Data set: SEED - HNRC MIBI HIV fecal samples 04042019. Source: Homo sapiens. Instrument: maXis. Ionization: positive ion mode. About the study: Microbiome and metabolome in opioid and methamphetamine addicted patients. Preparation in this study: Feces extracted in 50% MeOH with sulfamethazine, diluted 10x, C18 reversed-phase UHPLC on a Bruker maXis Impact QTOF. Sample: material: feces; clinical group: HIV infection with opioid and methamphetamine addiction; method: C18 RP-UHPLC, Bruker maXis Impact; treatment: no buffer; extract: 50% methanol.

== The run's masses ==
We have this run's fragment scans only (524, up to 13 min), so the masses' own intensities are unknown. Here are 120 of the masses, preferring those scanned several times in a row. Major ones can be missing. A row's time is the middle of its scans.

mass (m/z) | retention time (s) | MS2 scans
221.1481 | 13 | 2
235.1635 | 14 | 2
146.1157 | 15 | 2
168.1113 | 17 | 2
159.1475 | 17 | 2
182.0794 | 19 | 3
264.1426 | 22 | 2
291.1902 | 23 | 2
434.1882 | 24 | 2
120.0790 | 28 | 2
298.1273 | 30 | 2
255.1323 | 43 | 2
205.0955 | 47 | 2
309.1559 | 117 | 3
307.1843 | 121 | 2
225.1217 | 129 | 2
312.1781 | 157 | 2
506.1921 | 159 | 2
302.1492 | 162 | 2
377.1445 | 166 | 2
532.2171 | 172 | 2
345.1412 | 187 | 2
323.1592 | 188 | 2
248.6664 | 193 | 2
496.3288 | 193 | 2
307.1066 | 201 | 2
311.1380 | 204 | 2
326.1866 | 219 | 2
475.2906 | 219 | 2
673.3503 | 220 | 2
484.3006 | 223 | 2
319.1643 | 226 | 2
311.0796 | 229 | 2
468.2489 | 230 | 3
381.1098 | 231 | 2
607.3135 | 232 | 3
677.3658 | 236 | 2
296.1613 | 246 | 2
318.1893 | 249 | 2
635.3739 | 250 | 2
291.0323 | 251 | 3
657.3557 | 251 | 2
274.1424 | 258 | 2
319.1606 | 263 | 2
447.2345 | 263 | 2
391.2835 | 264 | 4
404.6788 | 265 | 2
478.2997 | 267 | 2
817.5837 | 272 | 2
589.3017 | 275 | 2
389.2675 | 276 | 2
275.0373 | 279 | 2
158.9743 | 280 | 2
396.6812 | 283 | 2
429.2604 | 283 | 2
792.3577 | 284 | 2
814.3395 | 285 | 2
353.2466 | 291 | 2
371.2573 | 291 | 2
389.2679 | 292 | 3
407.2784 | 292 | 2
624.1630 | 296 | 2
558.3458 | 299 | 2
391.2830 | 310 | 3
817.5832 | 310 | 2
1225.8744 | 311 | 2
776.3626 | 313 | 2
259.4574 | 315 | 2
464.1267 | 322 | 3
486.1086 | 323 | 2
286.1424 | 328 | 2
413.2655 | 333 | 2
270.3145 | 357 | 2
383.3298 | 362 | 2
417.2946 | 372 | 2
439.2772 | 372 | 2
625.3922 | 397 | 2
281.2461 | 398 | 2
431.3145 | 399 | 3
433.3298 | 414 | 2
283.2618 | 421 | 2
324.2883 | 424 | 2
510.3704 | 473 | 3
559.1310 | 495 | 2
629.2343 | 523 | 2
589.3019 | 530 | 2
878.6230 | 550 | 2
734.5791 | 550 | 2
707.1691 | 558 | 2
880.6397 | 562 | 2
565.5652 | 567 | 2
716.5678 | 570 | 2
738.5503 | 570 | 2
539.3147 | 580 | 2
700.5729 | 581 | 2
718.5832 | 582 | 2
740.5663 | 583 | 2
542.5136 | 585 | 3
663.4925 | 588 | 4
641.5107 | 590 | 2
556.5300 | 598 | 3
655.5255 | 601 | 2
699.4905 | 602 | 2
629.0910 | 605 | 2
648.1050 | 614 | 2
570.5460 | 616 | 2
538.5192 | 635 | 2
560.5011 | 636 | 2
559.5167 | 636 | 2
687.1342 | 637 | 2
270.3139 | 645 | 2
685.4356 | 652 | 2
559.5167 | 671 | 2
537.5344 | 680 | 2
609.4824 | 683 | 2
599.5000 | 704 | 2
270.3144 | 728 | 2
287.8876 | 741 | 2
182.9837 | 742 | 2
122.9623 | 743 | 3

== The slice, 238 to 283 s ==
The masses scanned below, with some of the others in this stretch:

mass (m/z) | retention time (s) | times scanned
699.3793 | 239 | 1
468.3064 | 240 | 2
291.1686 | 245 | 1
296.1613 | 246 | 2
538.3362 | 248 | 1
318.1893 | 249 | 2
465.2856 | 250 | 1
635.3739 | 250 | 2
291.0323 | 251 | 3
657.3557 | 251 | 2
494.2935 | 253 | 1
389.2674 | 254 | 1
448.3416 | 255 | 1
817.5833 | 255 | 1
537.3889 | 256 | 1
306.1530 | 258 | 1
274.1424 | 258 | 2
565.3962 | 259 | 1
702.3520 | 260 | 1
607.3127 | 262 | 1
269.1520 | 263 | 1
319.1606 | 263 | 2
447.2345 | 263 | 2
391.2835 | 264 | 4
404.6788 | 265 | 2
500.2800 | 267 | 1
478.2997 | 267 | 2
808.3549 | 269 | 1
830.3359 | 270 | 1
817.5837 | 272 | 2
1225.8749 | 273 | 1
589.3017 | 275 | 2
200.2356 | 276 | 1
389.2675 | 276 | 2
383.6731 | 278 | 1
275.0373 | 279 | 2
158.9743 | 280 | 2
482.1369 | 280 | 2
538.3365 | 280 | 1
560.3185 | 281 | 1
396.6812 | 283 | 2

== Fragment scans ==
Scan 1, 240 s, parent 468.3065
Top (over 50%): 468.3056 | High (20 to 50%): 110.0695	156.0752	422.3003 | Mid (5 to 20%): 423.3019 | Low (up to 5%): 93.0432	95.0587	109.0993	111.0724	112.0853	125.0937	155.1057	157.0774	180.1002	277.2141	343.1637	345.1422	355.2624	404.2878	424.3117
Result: Ion C24H42N3O6+, likely [M+H]+ of C24H41N3O6; structure open.
Fragment ions: 93.0432 C5H5N2+ | 95.0587 C5H7N2+ | 109.0993 C8H13+ | 110.0695 C5H8N3+ | 112.0853 C5H10N3+ | 155.1057 C9H15O2+ | 156.0752 C6H10N3O2+ | 180.1002 C10H14NO2+ | 277.2141 C18H29O2+ (C6H13N3O4 lost) | 404.2878 C23H38N3O3+ (CH2O2 + H2O lost) | 422.3003 C23H40N3O4+ (CH2O2 lost) | 424.3117 C23H42N3O4+ (CO2 lost) | 468.3056 C24H42N3O6+ (precursor)

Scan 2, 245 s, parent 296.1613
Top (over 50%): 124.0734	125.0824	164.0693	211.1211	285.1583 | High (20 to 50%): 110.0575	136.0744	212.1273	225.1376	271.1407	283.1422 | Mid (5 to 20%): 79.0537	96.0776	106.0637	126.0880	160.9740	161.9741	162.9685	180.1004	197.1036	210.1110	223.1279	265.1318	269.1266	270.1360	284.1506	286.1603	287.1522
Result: Low-mass fragments fit 106.0637 C7H8N+, 79.0537 C6H7+.

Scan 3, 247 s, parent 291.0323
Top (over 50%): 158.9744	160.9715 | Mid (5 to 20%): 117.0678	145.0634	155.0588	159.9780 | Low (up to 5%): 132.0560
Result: Best ion formula, uncertain: C16H13Cl2O+.
Fragment ions: 117.0678 C9H9+ (C7H4Cl2O lost) | 145.0634 C10H9O+ (C6H4Cl2 lost) | 158.9744 C7H5Cl2+ (C9H8O lost)

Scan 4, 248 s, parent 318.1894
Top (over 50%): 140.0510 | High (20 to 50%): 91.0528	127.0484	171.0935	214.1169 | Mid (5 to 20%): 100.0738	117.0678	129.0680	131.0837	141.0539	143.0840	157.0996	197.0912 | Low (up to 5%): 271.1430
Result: Low-mass fragments fit 157.0996 C12H13+, 143.0840 C11H11+, 91.0528 C7H7+. Often a marker: 91.0528 (benzyl or tropylium); isomers are possible.

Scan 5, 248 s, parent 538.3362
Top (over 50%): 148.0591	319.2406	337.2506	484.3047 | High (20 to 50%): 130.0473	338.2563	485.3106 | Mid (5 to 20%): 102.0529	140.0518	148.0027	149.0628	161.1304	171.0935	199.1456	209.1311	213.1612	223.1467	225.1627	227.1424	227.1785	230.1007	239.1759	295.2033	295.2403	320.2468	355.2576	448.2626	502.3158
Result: [M+H]+, C29H47NO8, CC(CCC(=O)NC(CCC(=O)O)C(=O)O)C1CCC2C3C(O)CC4CC(O)CCC4(C)C3CC(O)C12C, Glu-CA [level 2].
Fragment ions: 102.0529 C4H8NO2+ | 148.0591 C5H10NO4+ | 161.1304 C12H17+ | 199.1456 C15H19+ | 209.1311 C16H17+ | 213.1612 C16H21+ | 223.1467 C17H19+ | 225.1627 C17H21+ | 227.1424 C16H19O+ | 227.1785 C17H23+ | 230.1007 C10H16NO5+ | 295.2033 C21H27O+ | 295.2403 C22H31+ | 484.3047 C29H42NO5+ (3 H2O lost)

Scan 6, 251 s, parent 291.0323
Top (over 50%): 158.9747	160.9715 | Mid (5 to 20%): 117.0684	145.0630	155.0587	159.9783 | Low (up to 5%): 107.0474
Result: Best ion formula, uncertain: C16H13Cl2O+.
Fragment ions: 107.0474 C7H7O+ (C9H6Cl2 lost) | 117.0684 C9H9+ (C7H4Cl2O lost) | 145.0630 C10H9O+ (C6H4Cl2 lost) | 158.9747 C7H5Cl2+ (C9H8O lost)

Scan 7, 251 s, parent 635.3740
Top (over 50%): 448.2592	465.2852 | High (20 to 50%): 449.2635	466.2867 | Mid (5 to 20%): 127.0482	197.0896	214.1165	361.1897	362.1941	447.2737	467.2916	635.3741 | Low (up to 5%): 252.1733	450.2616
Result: [M+H]+ of C35H50N6O3S, probably CC(C)c1nc(CN(C)C(=O)NC(CCN2CCOCC2)C(=O)NC(CCC(N)Cc2ccccc2)Cc2ccccc2)cs1. Class: Carboxylic acids and derivatives.
Chance of each structure for C35H50N6O3S [M+H]+: 0.77 CC(C)c1nc(CN(C)C(=O)NC(CCN2CCOCC2)C(=O)NC(CCC(N)Cc2ccccc2)Cc2ccccc2)cs1 | 0.23 other
Fragment ions: 127.0482 C5H7N2O2+ | 197.0896 C9H13N2O3+ | 214.1165 C9H16N3O3+ | 635.3741 C35H51N6O3S+ (precursor)

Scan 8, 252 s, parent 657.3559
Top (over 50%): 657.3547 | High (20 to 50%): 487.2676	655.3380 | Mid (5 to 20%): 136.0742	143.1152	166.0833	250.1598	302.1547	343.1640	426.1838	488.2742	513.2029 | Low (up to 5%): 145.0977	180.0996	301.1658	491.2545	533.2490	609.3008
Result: Comes out with scan 7, and the two masses fit one molecule, C35H50N6O3S, as [M+H]+ there and [M+Na]+ here. That would make the ion C35H50N6NaO3S+.
Chance of each structure for C35H50N6O3S [M+Na]+: 0.29 CC(C)c1nc(CN(C)C(=O)NC(CCN2CCOCC2)C(=O)NC(CCC(N)Cc2ccccc2)Cc2ccccc2)cs1 | 0.71 other
Fragment ions: 136.0742 C8H10NO+ | 180.0996 C10H14NO2+ | 513.2029 C26H30N6NaO2S+ (C9H20O lost) | 657.3547 C35H50N6NaO3S+ (precursor)

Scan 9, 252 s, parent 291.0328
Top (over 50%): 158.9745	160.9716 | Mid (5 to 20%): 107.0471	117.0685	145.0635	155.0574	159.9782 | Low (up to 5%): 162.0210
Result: Best ion formula, uncertain: C16H13Cl2O+.
Fragment ions: 107.0471 C7H7O+ (C9H6Cl2 lost) | 117.0685 C9H9+ (C7H4Cl2O lost) | 145.0635 C10H9O+ (C6H4Cl2 lost) | 158.9745 C7H5Cl2+ (C9H8O lost)

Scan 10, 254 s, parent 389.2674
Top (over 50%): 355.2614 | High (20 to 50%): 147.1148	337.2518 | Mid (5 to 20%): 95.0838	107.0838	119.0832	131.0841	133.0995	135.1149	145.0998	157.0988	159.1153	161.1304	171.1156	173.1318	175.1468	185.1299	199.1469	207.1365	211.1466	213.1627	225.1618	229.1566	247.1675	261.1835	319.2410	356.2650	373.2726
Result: Composition C24H37O4+; not identified further.

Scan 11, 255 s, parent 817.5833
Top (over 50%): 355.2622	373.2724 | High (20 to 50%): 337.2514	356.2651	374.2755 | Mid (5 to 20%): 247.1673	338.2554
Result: Composition C48H81O10+; not identified further. Class: Steroids and steroid derivatives.
Fragment ions: 247.1673 C16H23O2+ | 337.2514 C24H33O+ | 355.2622 C24H35O2+ | 373.2724 C24H37O3+

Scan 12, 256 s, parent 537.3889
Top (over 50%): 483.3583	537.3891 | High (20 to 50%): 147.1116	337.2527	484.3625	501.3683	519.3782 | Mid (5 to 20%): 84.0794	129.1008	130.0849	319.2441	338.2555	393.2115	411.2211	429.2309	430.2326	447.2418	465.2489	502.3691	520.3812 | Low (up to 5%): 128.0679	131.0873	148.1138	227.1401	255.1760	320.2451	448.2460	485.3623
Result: Composition C30H53N2O6+; not identified further. Class: Steroids and steroid derivatives.
Fragment ions: 84.0794 C5H10N+ | 129.1008 C6H13N2O+ | 130.0849 C6H12NO2+ | 147.1116 C6H15N2O2+ | 227.1401 C16H19O+ | 319.2441 C17H35O5+ | 393.2115 C21H31NO6+• | 519.3782 C30H51N2O5+ (H2O lost) | 520.3812 C30H52N2O5+• | 537.3891 C30H53N2O6+ (precursor)

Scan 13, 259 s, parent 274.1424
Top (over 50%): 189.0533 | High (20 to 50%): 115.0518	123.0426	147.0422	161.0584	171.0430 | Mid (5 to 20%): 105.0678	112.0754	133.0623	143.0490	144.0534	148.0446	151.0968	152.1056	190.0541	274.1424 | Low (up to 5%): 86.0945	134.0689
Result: [M+H]+ of C16H19NO3; best candidate, uncertain: O=C(C=CC=Cc1ccc(O)c(O)c1)N1CCCCC1.
Chance of each structure for C16H19NO3 [M+H]+: 0.65 O=C(C=CC=Cc1ccc(O)c(O)c1)N1CCCCC1 | 0.03 O=C(C=CC=Cc1cccc(O)c1O)N1CCCCC1 (in silico) | 0.32 other
Fragment ions: 86.0945 C5H12N+ (C11H8O3 lost) | 105.0678 C8H9+ (C8H11NO3 lost) | 112.0754 C6H10NO+ (C10H10O2 lost) | 123.0426 C7H7O2+ (C9H13NO lost) | 143.0490 C10H7O+ (C6H13NO2 lost) | 147.0422 C9H7O2+ (C7H13NO lost) | 151.0968 C9H13NO+• | 152.1056 C9H14NO+ (C7H6O2 lost) | 161.0584 C10H9O2+ (C6H11NO lost) | 171.0430 C11H7O2+ (C5H13NO lost) | 189.0533 C11H9O3+ (C5H11N lost) | 274.1424 C16H20NO3+ (precursor)

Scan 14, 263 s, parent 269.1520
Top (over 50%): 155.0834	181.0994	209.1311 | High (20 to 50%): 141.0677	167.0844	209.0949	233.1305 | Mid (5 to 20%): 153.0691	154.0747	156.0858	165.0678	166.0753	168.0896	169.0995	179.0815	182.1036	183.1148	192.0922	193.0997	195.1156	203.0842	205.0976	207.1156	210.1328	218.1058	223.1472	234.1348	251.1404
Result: Composition C18H21O2+; not identified further.
Fragment ions: 141.0677 C11H9+ (C7H12O2 lost) | 153.0691 C12H9+ (C6H12O2 lost) | 155.0834 C12H11+ (C6H10O2 lost) | 165.0678 C13H9+ (C5H12O2 lost) | 166.0753 C13H10+• | 167.0844 C13H11+ (C5H10O2 lost) | 169.0995 C13H13+ (C5H8O2 lost) | 181.0994 C14H13+ (C4H8O2 lost) | 183.1148 C14H15+ (C4H6O2 lost) | 192.0922 C15H12+• | 193.0997 C15H13+ (C3H8O2 lost) | 195.1156 C15H15+ (C3H6O2 lost) | 203.0842 C16H11+ | 207.1156 C16H15+ (C2H6O2 lost) | 209.0949 C15H13O+ (C3H8O lost) | 209.1311 C16H17+ (C2H4O2 lost) | 223.1472 C17H19+ (CH2O2 lost) | 233.1305 C18H17+ (2 H2O lost) | 251.1404 C18H19O+ (H2O lost)

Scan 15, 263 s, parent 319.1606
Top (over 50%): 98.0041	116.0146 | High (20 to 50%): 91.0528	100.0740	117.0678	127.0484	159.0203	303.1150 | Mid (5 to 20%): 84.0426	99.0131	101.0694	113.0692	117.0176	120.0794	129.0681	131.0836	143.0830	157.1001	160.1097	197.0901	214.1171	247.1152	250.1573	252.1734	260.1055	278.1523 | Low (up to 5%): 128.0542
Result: Low-mass fragments fit 120.0794 C8H10N+, 101.0694 C4H9N2O+.

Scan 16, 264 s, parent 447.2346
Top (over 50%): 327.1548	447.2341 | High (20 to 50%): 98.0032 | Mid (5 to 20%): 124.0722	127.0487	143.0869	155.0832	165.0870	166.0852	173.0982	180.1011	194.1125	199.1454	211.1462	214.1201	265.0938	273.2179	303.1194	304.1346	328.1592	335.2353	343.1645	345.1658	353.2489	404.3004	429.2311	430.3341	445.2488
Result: [M+Na]+ of C23H36O7; best candidate, uncertain: pravastatin, CCC(C)C(=O)OC1CC(O)C=C2C=CC(C)C(CCC(O)CC(O)CC(=O)O)C21. This scan alone may not settle the call.
Chance of each structure for C23H36O7 [M+Na]+: 0.60 pravastatin, CCC(C)C(=O)OC1CC(O)C=C2C=CC(C)C(CCC(O)CC(O)CC(=O)O)C21 | 0.11 CCC(C)C(=O)OC1CC=CC2=CC(O)C(C)C(CCC(O)CC(O)CC(=O)O)C21 | 0.03 CCC(O)CC(O)C(C(=O)O)C1C(C)C=CC2=CC(O)CC(OC(=O)C(C)CC)C21 | 0.03 CCC(C)C(=O)OC1(O)CC(O)C=C2C=CC(C)C(CCCCC(O)CC(=O)O)C21 | 0.23 other
Fragment ions: 155.0832 C12H11+ | 165.0870 C8H14NaO2+ | 211.1462 C16H19+ | 303.1194 C15H20NaO5+ (C8H16O2 lost) | 447.2341 C23H36NaO7+ (precursor)

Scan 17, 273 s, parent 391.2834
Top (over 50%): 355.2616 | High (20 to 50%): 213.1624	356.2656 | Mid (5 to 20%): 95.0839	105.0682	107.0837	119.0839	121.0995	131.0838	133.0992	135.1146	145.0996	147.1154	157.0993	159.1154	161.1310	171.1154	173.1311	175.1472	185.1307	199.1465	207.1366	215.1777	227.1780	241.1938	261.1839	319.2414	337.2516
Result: Composition C24H39O4+; not identified further. Class: Steroids and steroid derivatives.
Fragment ions: 95.0839 C7H11+ | 105.0682 C8H9+ | 107.0837 C8H11+ | 119.0839 C9H11+ | 121.0995 C9H13+ | 131.0838 C10H11+ | 133.0992 C10H13+ | 135.1146 C10H15+ | 145.0996 C11H13+ | 147.1154 C11H15+ | 157.0993 C12H13+ | 159.1154 C12H15+ | 161.1310 C12H17+ | 171.1154 C13H15+ | 173.1311 C13H17+ | 175.1472 C13H19+ | 185.1307 C14H17+ | 199.1465 C15H19+ (C9H20O4 lost) | 207.1366 C13H19O2+ (C11H20O2 lost) | 213.1624 C16H21+ (C8H18O4 lost) | 215.1777 C16H23+ (C8H16O4 lost) | 227.1780 C17H23+ (C7H16O4 lost) | 241.1938 C18H25+ (C6H14O4 lost) | 261.1839 C17H25O2+ (C7H14O2 lost) | 319.2414 C24H31+ | 337.2516 C24H33O+ (3 H2O lost) | 355.2616 C24H35O2+ (2 H2O lost)

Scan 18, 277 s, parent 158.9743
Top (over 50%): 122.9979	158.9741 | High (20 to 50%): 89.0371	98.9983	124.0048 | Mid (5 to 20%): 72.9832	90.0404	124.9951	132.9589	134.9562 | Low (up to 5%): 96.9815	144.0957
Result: Best ion formula, uncertain: C7H5Cl2+.
Chance of each structure for C7H6Cl2O [M+H-H2O]+: 0.22 2,4-Dichlorobenzyl alcohol, OCc1ccc(Cl)cc1Cl | 0.04 (2,6-dichlorophenyl)methanol, OCc1c(Cl)cccc1Cl | 0.74 other
Fragment ions: 72.9832 C3H2Cl+ (C4H3Cl lost) | 89.0371 C7H5+ (Cl2 lost) | 98.9983 C5H4Cl+ (C2HCl lost) | 122.9979 C7H4Cl+ (HCl lost) | 132.9589 C5H3Cl2+ (C2H2 lost) | 158.9741 C7H5Cl2+ (precursor)

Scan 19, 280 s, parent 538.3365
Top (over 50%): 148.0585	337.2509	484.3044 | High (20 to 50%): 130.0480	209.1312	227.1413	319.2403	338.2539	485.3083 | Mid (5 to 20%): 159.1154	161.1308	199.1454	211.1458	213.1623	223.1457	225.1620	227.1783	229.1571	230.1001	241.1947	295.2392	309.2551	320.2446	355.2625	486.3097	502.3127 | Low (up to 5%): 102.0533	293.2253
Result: Level 2: Glu-CA | C29H47NO8 | [M+H]+ | CC(CCC(=O)NC(CCC(=O)O)C(=O)O)C1CCC2C3C(O)CC4CC(O)CCC4(C)C3CC(O)C12C A positional isomer or stereoisomer could give the same spectrum.
Fragment ions: 102.0533 C4H8NO2+ | 130.0480 C5H8NO3+ | 148.0585 C5H10NO4+ | 159.1154 C12H15+ | 161.1308 C12H17+ | 199.1454 C15H19+ | 209.1312 C16H17+ | 211.1458 C16H19+ | 213.1623 C16H21+ | 223.1457 C17H19+ | 225.1620 C17H21+ | 227.1413 C16H19O+ | 227.1783 C17H23+ | 229.1571 C16H21O+ | 230.1001 C10H16NO5+ | 293.2253 C22H29+ | 295.2392 C22H31+ | 309.2551 C23H33+ | 355.2625 C24H35O2+ (C5H13NO6 lost) | 484.3044 C29H42NO5+ (3 H2O lost) | 502.3127 C29H44NO6+ (2 H2O lost)

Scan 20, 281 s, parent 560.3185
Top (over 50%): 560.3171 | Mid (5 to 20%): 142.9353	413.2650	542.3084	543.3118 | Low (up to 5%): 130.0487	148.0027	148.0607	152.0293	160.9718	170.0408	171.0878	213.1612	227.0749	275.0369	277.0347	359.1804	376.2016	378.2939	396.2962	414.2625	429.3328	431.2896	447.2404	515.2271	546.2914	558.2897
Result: Appears at about the same time as scan 19, and together they fit one molecule, C29H47NO8, as [M+H]+ there and [M+Na]+ here. Likely Glu-CA, CC(CCC(=O)NC(CCC(=O)O)C(=O)O)C1CCC2C3C(O)CC4CC(O)CCC4(C)C3CC(O)C12C or a close isomer (C29H47NO8, [M+Na]+). Class: Steroids and steroid derivatives.
Chance of each structure for C29H47NO8 [M+Na]+: 0.20 Glu-CA, CC(CCC(=O)NC(CCC(=O)O)C(=O)O)C1CCC2C3C(O)CC4CC(O)CCC4(C)C3CC(O)C12C | 0.04 CC(CCC(=O)O)C1CCC2C3C(O)CC4CC(OC(=O)CCC(N)C(=O)O)CCC4(C)C3CC(O)C12C | 0.04 CC(CCC(=O)NC(CCC(=O)O)C(=O)O)C1C(O)CC2C3C(O)CC4CC(O)CCC4(C)C3CCC21C (in silico) | 0.72 other
Fragment ions: 130.0487 C5H8NO3+ | 152.0293 C5H7NNaO3+ | 170.0408 C5H9NNaO4+ | 213.1612 C16H21+ | 227.0749 C7H15O8+ | 275.0369 C11H10NNaO6+• | 414.2625 C25H36NO4+ | 560.3171 C29H47NNaO8+ (precursor)

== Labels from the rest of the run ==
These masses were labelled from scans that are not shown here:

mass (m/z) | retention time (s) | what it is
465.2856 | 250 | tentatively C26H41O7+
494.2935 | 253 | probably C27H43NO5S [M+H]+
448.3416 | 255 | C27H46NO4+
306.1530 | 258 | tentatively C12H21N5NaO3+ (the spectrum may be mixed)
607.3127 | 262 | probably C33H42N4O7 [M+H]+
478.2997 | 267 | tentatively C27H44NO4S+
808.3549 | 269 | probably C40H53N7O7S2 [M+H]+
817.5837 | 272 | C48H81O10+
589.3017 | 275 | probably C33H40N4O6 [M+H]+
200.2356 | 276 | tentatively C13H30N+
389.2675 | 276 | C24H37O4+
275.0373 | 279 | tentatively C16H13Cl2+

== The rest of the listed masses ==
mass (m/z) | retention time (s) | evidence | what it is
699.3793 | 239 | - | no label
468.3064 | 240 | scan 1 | probably C24H41N3O6 [M+H]+
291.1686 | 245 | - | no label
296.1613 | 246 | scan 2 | no label
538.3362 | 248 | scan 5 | putatively Glu-CA, C29H47NO8 [M+H]+
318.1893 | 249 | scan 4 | no label
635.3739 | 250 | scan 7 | likely CC(C)c1nc(CN(C)C(=O)NC(CCN2CCOCC2)C(=O)NC(CCC(N)Cc2ccccc2)Cc2ccccc2)cs1, C35H50N6O3S [M+H]+
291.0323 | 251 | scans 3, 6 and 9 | tentatively C16H13Cl2O+
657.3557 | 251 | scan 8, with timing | probably [M+Na]+ of the molecule that gives 635.3739 (C35H50N6O3S)
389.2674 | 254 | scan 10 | probably C24H37O4+
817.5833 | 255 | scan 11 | C48H81O10+
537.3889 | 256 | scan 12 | C30H53N2O6+
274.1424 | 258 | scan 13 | tentatively O=C(C=CC=Cc1ccc(O)c(O)c1)N1CCCCC1, C16H19NO3 [M+H]+
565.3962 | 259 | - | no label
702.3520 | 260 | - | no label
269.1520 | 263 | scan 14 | C18H21O2+
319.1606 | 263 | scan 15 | no label
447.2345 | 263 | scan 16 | tentatively pravastatin, C23H36O7 [M+Na]+
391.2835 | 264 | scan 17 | C24H39O4+
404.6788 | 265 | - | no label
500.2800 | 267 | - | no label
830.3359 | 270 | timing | probably [M+Na]+ of the molecule that gives 808.3549 (C40H53N7O7S2)
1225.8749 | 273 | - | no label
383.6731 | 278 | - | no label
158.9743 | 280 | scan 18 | tentatively C7H5Cl2+
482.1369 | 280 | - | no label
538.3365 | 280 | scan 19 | putatively Glu-CA, C29H47NO8 [M+H]+
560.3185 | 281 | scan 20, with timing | probably [M+Na]+ of the molecule that gives 538.3365 (putatively Glu-CA)
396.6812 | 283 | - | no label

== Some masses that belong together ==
- At 250 s, 2 masses probably come from one molecule, likely CC(C)c1nc(CN(C)C(=O)NC(CCN2CCOCC2)C(=O)NC(CCC(N)Cc2ccccc2)Cc2ccccc2)cs1 (C35H50N6O3S): 635.3739 [M+H]+ and 657.3557 [M+Na]+.
- At 269 s, 2 masses probably come from one molecule, C40H53N7O7S2: 808.3549 [M+H]+ and 830.3359 [M+Na]+.
- At 280 s, 2 masses probably come from one molecule, putatively Glu-CA (C29H47NO8): 538.3365 [M+H]+ and 560.3185 [M+Na]+.